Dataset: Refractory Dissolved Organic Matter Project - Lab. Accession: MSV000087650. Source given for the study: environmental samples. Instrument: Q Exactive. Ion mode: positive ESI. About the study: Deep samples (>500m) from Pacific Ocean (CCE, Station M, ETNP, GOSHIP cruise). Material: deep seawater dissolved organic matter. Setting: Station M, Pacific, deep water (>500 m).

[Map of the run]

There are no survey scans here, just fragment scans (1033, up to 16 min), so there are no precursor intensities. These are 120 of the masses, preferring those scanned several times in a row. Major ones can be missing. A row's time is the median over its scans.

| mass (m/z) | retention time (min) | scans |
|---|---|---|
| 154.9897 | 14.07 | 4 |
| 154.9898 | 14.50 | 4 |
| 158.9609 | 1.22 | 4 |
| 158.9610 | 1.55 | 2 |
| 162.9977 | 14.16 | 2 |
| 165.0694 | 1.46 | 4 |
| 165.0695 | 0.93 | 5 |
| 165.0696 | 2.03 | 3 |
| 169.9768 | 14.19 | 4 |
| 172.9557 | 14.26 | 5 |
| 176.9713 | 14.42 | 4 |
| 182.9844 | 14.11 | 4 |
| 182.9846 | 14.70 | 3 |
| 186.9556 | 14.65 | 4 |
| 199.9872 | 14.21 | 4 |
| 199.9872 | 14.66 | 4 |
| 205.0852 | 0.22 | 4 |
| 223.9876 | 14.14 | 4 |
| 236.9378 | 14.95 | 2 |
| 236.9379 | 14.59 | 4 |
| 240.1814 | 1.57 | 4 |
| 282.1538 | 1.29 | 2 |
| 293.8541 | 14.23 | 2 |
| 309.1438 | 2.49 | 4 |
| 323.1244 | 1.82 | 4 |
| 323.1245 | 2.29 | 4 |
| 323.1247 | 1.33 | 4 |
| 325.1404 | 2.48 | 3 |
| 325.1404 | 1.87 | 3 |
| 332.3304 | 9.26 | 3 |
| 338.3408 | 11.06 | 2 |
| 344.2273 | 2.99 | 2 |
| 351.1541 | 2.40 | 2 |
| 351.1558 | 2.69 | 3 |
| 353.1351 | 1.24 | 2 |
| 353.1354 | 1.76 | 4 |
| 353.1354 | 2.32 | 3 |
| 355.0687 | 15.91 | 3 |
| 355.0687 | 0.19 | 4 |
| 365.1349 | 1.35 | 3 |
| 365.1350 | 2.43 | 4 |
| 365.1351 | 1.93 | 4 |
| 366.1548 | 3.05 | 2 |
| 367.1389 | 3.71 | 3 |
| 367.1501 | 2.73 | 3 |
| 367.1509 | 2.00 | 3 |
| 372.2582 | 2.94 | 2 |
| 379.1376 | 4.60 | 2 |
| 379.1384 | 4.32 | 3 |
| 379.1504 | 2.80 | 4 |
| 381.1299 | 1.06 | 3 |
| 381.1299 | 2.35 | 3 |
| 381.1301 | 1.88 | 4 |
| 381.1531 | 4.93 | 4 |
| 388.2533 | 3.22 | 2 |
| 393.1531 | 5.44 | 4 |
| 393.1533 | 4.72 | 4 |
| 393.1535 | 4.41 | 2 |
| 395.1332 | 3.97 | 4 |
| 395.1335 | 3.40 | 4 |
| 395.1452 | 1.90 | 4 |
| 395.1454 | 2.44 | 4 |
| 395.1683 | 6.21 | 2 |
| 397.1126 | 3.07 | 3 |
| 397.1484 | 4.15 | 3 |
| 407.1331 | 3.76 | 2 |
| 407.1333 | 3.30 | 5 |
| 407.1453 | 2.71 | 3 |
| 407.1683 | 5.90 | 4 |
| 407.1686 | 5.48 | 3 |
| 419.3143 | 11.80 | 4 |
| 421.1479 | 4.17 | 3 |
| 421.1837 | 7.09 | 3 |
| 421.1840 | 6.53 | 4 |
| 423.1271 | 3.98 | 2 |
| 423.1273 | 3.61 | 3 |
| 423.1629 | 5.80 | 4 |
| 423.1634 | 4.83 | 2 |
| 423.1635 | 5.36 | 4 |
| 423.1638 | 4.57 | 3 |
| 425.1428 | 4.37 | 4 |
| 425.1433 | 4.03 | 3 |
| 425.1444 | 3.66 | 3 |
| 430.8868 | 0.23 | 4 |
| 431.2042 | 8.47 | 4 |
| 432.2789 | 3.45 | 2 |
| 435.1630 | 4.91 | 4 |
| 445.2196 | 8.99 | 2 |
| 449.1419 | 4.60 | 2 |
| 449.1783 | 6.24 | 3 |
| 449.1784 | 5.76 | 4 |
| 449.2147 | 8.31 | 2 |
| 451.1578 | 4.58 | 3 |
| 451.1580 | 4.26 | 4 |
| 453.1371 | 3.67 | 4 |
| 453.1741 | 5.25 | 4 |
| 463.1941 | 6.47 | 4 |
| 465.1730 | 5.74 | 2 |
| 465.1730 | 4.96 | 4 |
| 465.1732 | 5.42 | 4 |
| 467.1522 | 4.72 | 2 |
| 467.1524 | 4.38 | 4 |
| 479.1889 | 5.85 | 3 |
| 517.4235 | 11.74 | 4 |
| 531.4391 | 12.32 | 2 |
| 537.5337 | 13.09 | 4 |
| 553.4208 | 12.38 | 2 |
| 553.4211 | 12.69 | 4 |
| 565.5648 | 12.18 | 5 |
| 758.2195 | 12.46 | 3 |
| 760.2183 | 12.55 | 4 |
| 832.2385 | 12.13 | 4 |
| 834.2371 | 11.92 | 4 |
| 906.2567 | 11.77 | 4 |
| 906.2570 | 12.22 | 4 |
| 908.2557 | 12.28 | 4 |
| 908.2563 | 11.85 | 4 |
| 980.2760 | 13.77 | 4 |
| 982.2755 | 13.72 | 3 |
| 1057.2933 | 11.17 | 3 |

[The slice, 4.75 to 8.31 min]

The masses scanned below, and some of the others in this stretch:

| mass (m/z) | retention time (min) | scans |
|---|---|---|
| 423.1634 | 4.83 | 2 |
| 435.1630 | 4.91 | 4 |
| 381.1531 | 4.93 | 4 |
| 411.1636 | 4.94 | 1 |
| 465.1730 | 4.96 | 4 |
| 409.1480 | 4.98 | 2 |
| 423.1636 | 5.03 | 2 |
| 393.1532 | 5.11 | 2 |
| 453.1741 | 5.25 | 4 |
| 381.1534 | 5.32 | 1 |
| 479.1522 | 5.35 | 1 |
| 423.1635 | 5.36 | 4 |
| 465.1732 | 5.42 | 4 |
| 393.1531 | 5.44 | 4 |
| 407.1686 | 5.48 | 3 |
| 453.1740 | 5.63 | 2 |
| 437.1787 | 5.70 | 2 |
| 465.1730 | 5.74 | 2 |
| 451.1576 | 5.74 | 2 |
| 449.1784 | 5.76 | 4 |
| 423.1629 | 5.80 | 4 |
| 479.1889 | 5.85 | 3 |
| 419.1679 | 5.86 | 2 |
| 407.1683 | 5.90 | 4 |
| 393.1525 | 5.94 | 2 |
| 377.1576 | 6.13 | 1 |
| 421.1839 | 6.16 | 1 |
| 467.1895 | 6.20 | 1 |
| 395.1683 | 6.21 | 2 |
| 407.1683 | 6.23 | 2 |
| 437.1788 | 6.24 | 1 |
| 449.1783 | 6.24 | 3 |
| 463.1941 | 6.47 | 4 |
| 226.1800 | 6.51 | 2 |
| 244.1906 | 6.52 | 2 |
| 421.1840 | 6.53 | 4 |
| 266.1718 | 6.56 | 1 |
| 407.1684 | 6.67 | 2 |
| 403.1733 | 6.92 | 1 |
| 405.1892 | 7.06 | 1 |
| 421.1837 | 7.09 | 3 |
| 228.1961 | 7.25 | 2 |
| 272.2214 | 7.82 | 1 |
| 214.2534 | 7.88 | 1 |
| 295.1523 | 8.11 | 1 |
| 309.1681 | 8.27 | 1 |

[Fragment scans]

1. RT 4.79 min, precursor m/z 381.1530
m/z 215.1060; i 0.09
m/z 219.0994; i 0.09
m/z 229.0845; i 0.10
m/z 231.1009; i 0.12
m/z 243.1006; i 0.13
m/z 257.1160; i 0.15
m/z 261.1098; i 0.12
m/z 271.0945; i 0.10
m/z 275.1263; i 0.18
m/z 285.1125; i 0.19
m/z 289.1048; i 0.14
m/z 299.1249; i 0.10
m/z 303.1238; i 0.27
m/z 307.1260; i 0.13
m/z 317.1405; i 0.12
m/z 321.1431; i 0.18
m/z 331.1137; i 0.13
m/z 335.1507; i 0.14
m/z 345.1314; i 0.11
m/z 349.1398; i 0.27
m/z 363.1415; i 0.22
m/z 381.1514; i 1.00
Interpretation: C19H25O8+; most likely C19H24O8 as [M+H]+. No structure assigned.

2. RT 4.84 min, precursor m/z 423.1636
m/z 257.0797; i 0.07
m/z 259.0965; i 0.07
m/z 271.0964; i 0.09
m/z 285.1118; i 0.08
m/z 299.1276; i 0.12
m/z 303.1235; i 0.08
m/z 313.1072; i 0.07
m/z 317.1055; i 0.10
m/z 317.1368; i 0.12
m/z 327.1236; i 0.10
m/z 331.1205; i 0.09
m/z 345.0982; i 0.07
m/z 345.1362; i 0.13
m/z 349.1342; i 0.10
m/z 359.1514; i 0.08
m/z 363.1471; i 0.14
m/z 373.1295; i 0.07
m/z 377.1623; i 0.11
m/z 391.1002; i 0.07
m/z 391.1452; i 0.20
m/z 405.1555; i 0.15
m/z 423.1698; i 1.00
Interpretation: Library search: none. No formula scored well.

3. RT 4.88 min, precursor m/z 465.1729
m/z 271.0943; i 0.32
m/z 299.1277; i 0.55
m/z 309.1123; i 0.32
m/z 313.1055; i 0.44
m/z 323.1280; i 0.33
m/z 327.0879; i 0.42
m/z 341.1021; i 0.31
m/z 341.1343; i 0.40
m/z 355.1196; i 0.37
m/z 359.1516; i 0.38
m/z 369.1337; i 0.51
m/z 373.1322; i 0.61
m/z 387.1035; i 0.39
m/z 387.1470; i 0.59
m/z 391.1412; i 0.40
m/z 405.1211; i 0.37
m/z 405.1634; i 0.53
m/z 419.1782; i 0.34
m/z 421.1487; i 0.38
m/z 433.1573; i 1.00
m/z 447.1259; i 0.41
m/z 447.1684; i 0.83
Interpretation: Tentative composition C23H29O10+. A better scan would help confirm this.

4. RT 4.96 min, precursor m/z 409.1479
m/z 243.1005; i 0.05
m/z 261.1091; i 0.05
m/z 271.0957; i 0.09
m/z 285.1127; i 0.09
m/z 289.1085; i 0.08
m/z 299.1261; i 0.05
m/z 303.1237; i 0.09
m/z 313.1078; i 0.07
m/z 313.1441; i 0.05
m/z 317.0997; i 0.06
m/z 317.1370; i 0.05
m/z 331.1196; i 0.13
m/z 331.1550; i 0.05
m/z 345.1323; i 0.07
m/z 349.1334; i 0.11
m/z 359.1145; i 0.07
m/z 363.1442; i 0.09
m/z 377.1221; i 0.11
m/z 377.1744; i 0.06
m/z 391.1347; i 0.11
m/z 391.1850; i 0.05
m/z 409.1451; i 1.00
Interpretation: Ion formula C20H25O9+; adduct and structure open. A better scan would help confirm this.

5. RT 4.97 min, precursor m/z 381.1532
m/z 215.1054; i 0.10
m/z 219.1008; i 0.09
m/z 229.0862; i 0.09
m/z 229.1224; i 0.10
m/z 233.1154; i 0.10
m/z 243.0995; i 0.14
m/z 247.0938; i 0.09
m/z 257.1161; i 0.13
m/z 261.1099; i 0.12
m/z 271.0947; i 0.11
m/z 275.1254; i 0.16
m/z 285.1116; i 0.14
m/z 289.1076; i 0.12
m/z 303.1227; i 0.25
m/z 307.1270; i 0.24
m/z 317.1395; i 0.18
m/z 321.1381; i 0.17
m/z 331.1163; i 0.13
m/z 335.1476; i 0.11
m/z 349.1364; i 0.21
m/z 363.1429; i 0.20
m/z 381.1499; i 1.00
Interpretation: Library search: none. No formula scored well. Mass differences fit H2O to 363.1429, CH2O2 to 335.1476, C6H10O5 to 219.1008.

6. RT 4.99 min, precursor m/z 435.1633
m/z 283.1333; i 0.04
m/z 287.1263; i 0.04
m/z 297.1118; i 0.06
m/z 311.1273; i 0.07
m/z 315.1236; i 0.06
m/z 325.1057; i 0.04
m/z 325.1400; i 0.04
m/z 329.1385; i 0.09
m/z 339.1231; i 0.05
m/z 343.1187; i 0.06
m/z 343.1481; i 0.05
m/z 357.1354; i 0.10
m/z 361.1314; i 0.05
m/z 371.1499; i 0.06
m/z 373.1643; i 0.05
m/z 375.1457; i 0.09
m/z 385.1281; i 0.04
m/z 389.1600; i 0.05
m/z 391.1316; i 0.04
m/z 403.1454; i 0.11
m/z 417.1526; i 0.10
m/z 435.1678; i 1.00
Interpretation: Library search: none. No formula scored well. Mass differences fit H2O to 417.1526.

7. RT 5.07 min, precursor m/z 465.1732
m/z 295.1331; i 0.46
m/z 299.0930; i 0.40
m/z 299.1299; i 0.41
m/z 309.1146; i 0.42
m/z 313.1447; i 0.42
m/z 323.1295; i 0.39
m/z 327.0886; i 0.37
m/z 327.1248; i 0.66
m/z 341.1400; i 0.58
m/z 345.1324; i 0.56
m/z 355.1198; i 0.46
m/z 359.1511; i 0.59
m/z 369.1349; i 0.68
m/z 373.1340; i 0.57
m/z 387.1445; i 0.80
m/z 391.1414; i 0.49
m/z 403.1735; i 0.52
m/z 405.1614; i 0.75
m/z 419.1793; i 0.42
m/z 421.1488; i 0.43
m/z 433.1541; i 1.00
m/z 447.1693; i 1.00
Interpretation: Ion formula C23H29O10+; adduct and structure open. A better scan would help confirm this.

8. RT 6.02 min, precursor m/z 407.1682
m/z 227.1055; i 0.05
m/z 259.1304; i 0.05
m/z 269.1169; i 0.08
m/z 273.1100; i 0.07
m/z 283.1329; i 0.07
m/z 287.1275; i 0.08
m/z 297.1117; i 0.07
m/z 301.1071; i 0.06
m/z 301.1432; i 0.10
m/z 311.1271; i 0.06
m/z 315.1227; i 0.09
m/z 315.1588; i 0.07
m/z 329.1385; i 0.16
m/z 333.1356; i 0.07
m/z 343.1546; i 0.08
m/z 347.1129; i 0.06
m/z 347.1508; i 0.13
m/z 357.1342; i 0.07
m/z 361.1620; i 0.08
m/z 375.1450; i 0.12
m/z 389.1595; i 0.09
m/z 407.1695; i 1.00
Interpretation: C21H27O8+; most likely C21H26O8 as [M+H]+. No structure assigned.

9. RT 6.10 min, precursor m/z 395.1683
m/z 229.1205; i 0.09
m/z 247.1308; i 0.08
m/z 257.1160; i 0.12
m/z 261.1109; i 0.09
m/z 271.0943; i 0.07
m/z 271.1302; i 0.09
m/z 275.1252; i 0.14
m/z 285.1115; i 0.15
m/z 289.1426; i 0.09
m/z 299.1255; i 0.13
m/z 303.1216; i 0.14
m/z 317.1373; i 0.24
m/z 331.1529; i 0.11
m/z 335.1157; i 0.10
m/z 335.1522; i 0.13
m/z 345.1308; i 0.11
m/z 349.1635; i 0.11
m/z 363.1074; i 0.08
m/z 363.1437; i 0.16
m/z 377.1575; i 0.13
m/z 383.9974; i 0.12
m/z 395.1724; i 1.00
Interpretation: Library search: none. No formula scored well. Mass differences fit H2O to 377.1575, CH2O2 + H2O to 331.1529.

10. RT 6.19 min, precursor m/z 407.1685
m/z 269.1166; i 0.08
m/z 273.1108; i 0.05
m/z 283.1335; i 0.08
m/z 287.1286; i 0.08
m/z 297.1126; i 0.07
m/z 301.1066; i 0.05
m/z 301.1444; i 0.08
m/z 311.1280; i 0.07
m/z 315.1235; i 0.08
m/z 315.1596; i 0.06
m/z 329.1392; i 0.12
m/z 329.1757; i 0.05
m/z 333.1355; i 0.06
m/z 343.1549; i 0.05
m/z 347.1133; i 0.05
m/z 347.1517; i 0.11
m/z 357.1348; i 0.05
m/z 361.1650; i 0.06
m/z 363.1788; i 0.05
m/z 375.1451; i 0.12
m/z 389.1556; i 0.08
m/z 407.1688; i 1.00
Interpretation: Tentative composition C21H27O8+. A better scan would help confirm this.

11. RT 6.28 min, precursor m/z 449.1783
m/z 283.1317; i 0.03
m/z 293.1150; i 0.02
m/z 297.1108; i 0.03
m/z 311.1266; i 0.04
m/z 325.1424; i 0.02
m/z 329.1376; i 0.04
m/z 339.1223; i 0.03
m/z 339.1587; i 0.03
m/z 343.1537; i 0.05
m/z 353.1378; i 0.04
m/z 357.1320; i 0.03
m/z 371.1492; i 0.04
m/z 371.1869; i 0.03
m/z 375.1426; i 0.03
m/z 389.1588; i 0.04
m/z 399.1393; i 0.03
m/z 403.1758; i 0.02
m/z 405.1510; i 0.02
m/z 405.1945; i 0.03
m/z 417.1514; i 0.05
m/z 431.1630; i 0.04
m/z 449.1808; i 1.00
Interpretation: Ion formula C23H29O9+; adduct and structure open. A better scan would help confirm this. Confidence 0.93.

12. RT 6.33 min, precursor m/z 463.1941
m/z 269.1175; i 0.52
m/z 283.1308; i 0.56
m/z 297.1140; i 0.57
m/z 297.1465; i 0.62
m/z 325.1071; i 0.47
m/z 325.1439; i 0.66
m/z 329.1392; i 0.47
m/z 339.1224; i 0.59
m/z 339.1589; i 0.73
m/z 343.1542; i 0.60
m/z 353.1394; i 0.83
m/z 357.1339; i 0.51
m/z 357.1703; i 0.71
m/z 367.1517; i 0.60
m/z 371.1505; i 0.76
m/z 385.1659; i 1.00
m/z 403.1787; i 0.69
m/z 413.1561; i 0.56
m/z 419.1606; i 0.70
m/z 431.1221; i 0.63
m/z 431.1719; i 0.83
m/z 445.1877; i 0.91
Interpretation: Ion formula C24H31O9+; adduct and structure open. A better scan would help confirm this.

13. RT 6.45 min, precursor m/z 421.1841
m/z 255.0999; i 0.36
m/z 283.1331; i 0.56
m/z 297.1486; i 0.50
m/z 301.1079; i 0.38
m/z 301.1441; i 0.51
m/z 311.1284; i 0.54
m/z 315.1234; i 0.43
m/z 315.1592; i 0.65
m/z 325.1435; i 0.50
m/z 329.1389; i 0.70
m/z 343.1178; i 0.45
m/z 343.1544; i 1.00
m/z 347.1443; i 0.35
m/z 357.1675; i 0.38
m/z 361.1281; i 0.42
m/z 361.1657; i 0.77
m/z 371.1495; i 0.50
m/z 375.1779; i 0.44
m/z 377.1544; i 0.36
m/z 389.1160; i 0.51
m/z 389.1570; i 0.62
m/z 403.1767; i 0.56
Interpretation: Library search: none. No formula scored well. Mass differences fit CH4O to 389.1570, CH2O2 to 375.1779, CH2O2 + H2O to 357.1675.

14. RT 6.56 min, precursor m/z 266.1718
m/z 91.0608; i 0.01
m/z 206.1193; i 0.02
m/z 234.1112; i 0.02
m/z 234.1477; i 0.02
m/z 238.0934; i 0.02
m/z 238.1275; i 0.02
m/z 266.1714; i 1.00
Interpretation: Ion formula C13H25NNaO3+; adduct and structure open. Another ion of the same compound would help confirm this.

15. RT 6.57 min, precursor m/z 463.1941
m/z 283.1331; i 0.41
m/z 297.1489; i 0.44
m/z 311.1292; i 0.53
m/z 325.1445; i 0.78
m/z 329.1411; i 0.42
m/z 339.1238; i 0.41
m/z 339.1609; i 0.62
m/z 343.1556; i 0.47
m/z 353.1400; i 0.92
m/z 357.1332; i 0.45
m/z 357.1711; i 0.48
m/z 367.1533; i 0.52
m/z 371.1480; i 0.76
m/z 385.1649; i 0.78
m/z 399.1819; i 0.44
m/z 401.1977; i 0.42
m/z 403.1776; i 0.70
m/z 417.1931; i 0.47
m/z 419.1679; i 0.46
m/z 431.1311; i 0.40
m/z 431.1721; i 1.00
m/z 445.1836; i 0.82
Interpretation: Ion formula C24H31O9+; adduct and structure open. A better scan would help confirm this.

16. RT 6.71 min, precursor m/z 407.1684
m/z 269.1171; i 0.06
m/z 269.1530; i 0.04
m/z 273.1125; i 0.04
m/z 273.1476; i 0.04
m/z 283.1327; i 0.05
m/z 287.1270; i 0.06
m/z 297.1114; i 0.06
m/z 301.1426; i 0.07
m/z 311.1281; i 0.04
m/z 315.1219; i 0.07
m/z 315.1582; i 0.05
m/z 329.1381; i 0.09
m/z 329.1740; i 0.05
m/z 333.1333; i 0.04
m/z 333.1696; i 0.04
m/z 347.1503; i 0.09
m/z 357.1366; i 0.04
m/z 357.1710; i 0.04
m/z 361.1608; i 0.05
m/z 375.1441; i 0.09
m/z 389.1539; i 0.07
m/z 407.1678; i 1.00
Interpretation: Assigned product ions: 315.1219 C18H19O5+, 301.1426 C18H21O4+. C21H27O8+; most likely C21H26O8 as [M+H]+. No structure assigned.

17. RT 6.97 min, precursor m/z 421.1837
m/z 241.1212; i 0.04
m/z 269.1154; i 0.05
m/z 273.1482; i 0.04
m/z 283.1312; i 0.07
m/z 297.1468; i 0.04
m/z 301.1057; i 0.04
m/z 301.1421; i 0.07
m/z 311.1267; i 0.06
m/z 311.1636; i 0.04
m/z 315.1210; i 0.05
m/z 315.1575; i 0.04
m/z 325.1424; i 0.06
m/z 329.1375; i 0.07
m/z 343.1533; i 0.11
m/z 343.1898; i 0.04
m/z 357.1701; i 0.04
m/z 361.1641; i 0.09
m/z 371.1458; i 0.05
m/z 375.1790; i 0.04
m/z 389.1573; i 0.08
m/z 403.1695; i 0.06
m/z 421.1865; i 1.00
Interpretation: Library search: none. No formula scored well. Mass differences fit CH4O to 389.1573, C6H12O6 to 241.1212.

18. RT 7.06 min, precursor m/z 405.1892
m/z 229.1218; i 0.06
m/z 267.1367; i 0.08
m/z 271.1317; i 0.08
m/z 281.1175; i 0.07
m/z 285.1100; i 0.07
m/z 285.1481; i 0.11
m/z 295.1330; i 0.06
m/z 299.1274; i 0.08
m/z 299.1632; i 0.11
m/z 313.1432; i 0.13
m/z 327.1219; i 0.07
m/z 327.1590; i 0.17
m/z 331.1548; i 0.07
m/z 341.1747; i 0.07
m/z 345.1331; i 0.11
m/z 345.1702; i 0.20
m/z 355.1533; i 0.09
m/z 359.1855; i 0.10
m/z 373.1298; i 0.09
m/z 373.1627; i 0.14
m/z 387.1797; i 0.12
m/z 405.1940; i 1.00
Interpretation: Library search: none. No formula scored well. Mass differences fit CH4O to 373.1627.

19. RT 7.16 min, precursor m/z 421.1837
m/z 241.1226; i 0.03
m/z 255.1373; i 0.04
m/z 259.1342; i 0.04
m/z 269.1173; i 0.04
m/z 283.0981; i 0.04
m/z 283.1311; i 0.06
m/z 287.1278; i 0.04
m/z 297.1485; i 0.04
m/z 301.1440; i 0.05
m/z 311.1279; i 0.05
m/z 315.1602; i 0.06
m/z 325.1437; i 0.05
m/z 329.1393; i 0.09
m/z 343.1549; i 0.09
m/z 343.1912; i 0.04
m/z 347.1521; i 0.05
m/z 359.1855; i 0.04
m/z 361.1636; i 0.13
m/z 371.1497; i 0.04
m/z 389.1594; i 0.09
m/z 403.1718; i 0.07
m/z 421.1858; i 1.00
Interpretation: Ion formula C22H29O8+; adduct and structure open. A better scan would help confirm this.

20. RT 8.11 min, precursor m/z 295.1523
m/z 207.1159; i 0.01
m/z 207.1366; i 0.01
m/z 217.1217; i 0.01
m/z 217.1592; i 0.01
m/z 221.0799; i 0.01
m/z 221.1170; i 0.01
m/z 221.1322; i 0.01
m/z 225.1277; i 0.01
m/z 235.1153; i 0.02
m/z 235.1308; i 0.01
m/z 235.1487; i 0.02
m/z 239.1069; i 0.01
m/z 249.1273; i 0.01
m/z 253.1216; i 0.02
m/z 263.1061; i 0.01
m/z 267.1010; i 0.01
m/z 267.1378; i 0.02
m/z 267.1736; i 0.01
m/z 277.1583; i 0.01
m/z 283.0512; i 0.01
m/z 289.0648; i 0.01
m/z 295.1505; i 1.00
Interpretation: Likely calcium adduct ion: CaC14H27N2S+. Confidence 0.55.

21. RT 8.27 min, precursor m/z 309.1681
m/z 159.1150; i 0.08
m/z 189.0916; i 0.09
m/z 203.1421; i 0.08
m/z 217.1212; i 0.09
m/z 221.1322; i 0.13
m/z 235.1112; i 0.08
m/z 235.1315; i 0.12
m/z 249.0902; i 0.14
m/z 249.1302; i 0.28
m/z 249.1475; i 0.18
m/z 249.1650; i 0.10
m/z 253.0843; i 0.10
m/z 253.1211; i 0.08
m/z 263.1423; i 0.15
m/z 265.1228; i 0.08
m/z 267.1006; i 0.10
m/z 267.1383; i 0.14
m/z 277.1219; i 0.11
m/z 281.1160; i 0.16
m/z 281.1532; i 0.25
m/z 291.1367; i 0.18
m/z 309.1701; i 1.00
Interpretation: Ion formula C17H25O5+; adduct and structure open. A better scan would help confirm this.

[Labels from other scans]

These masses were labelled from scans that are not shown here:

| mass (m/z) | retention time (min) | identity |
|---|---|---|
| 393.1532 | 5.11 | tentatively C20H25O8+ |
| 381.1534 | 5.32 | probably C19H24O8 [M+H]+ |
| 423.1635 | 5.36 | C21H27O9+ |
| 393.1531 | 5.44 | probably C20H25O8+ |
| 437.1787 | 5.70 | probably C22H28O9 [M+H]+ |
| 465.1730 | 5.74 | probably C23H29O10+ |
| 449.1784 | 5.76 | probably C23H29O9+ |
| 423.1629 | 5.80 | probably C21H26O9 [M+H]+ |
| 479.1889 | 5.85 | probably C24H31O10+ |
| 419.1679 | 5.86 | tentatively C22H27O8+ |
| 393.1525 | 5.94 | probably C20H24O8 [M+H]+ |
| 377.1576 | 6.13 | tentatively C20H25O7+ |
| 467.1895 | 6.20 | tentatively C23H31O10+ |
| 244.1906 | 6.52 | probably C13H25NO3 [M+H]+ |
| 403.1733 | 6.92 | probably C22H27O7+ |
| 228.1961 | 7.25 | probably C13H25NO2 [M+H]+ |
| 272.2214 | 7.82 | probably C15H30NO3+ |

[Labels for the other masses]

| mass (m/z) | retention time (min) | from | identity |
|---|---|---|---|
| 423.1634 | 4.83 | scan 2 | unlabelled |
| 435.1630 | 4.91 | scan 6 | unlabelled |
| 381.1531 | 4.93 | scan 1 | probably C19H24O8 [M+H]+ |
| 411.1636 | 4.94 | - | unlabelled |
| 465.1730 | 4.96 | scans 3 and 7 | tentatively C23H29O10+ |
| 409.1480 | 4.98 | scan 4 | probably C20H25O9+ |
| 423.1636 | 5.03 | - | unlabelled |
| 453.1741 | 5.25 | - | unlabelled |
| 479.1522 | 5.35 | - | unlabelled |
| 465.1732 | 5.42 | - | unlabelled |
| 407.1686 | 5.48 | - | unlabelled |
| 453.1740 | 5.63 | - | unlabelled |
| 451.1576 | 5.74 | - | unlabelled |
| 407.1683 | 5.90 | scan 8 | probably C21H26O8 [M+H]+ |
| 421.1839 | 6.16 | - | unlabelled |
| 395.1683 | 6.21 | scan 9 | unlabelled |
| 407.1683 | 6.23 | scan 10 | tentatively C21H27O8+ |
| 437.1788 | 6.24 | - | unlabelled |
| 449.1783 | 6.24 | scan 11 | probably C23H29O9+ |
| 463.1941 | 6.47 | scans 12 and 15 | probably C24H31O9+ |
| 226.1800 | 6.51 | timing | probably [M+H-H2O]+ of the molecule that gives 244.1906 (C13H25NO3) |
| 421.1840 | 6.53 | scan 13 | unlabelled |
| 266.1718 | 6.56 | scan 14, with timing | probably [M+Na]+ of the molecule that gives 244.1906 (C13H25NO3) |
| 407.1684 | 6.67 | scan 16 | probably C21H26O8 [M+H]+ |
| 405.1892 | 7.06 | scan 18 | unlabelled |
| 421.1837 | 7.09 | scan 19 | probably C22H29O8+ |
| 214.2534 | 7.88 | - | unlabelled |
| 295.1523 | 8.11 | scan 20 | probably a calcium adduct ion |
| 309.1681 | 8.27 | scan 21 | probably C17H25O5+ |

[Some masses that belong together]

- At 6.52 min, 3 masses probably come from one molecule, C13H25NO3: 244.1906 [M+H]+, 266.1718 [M+Na]+ and 226.1800 [M+H-H2O]+.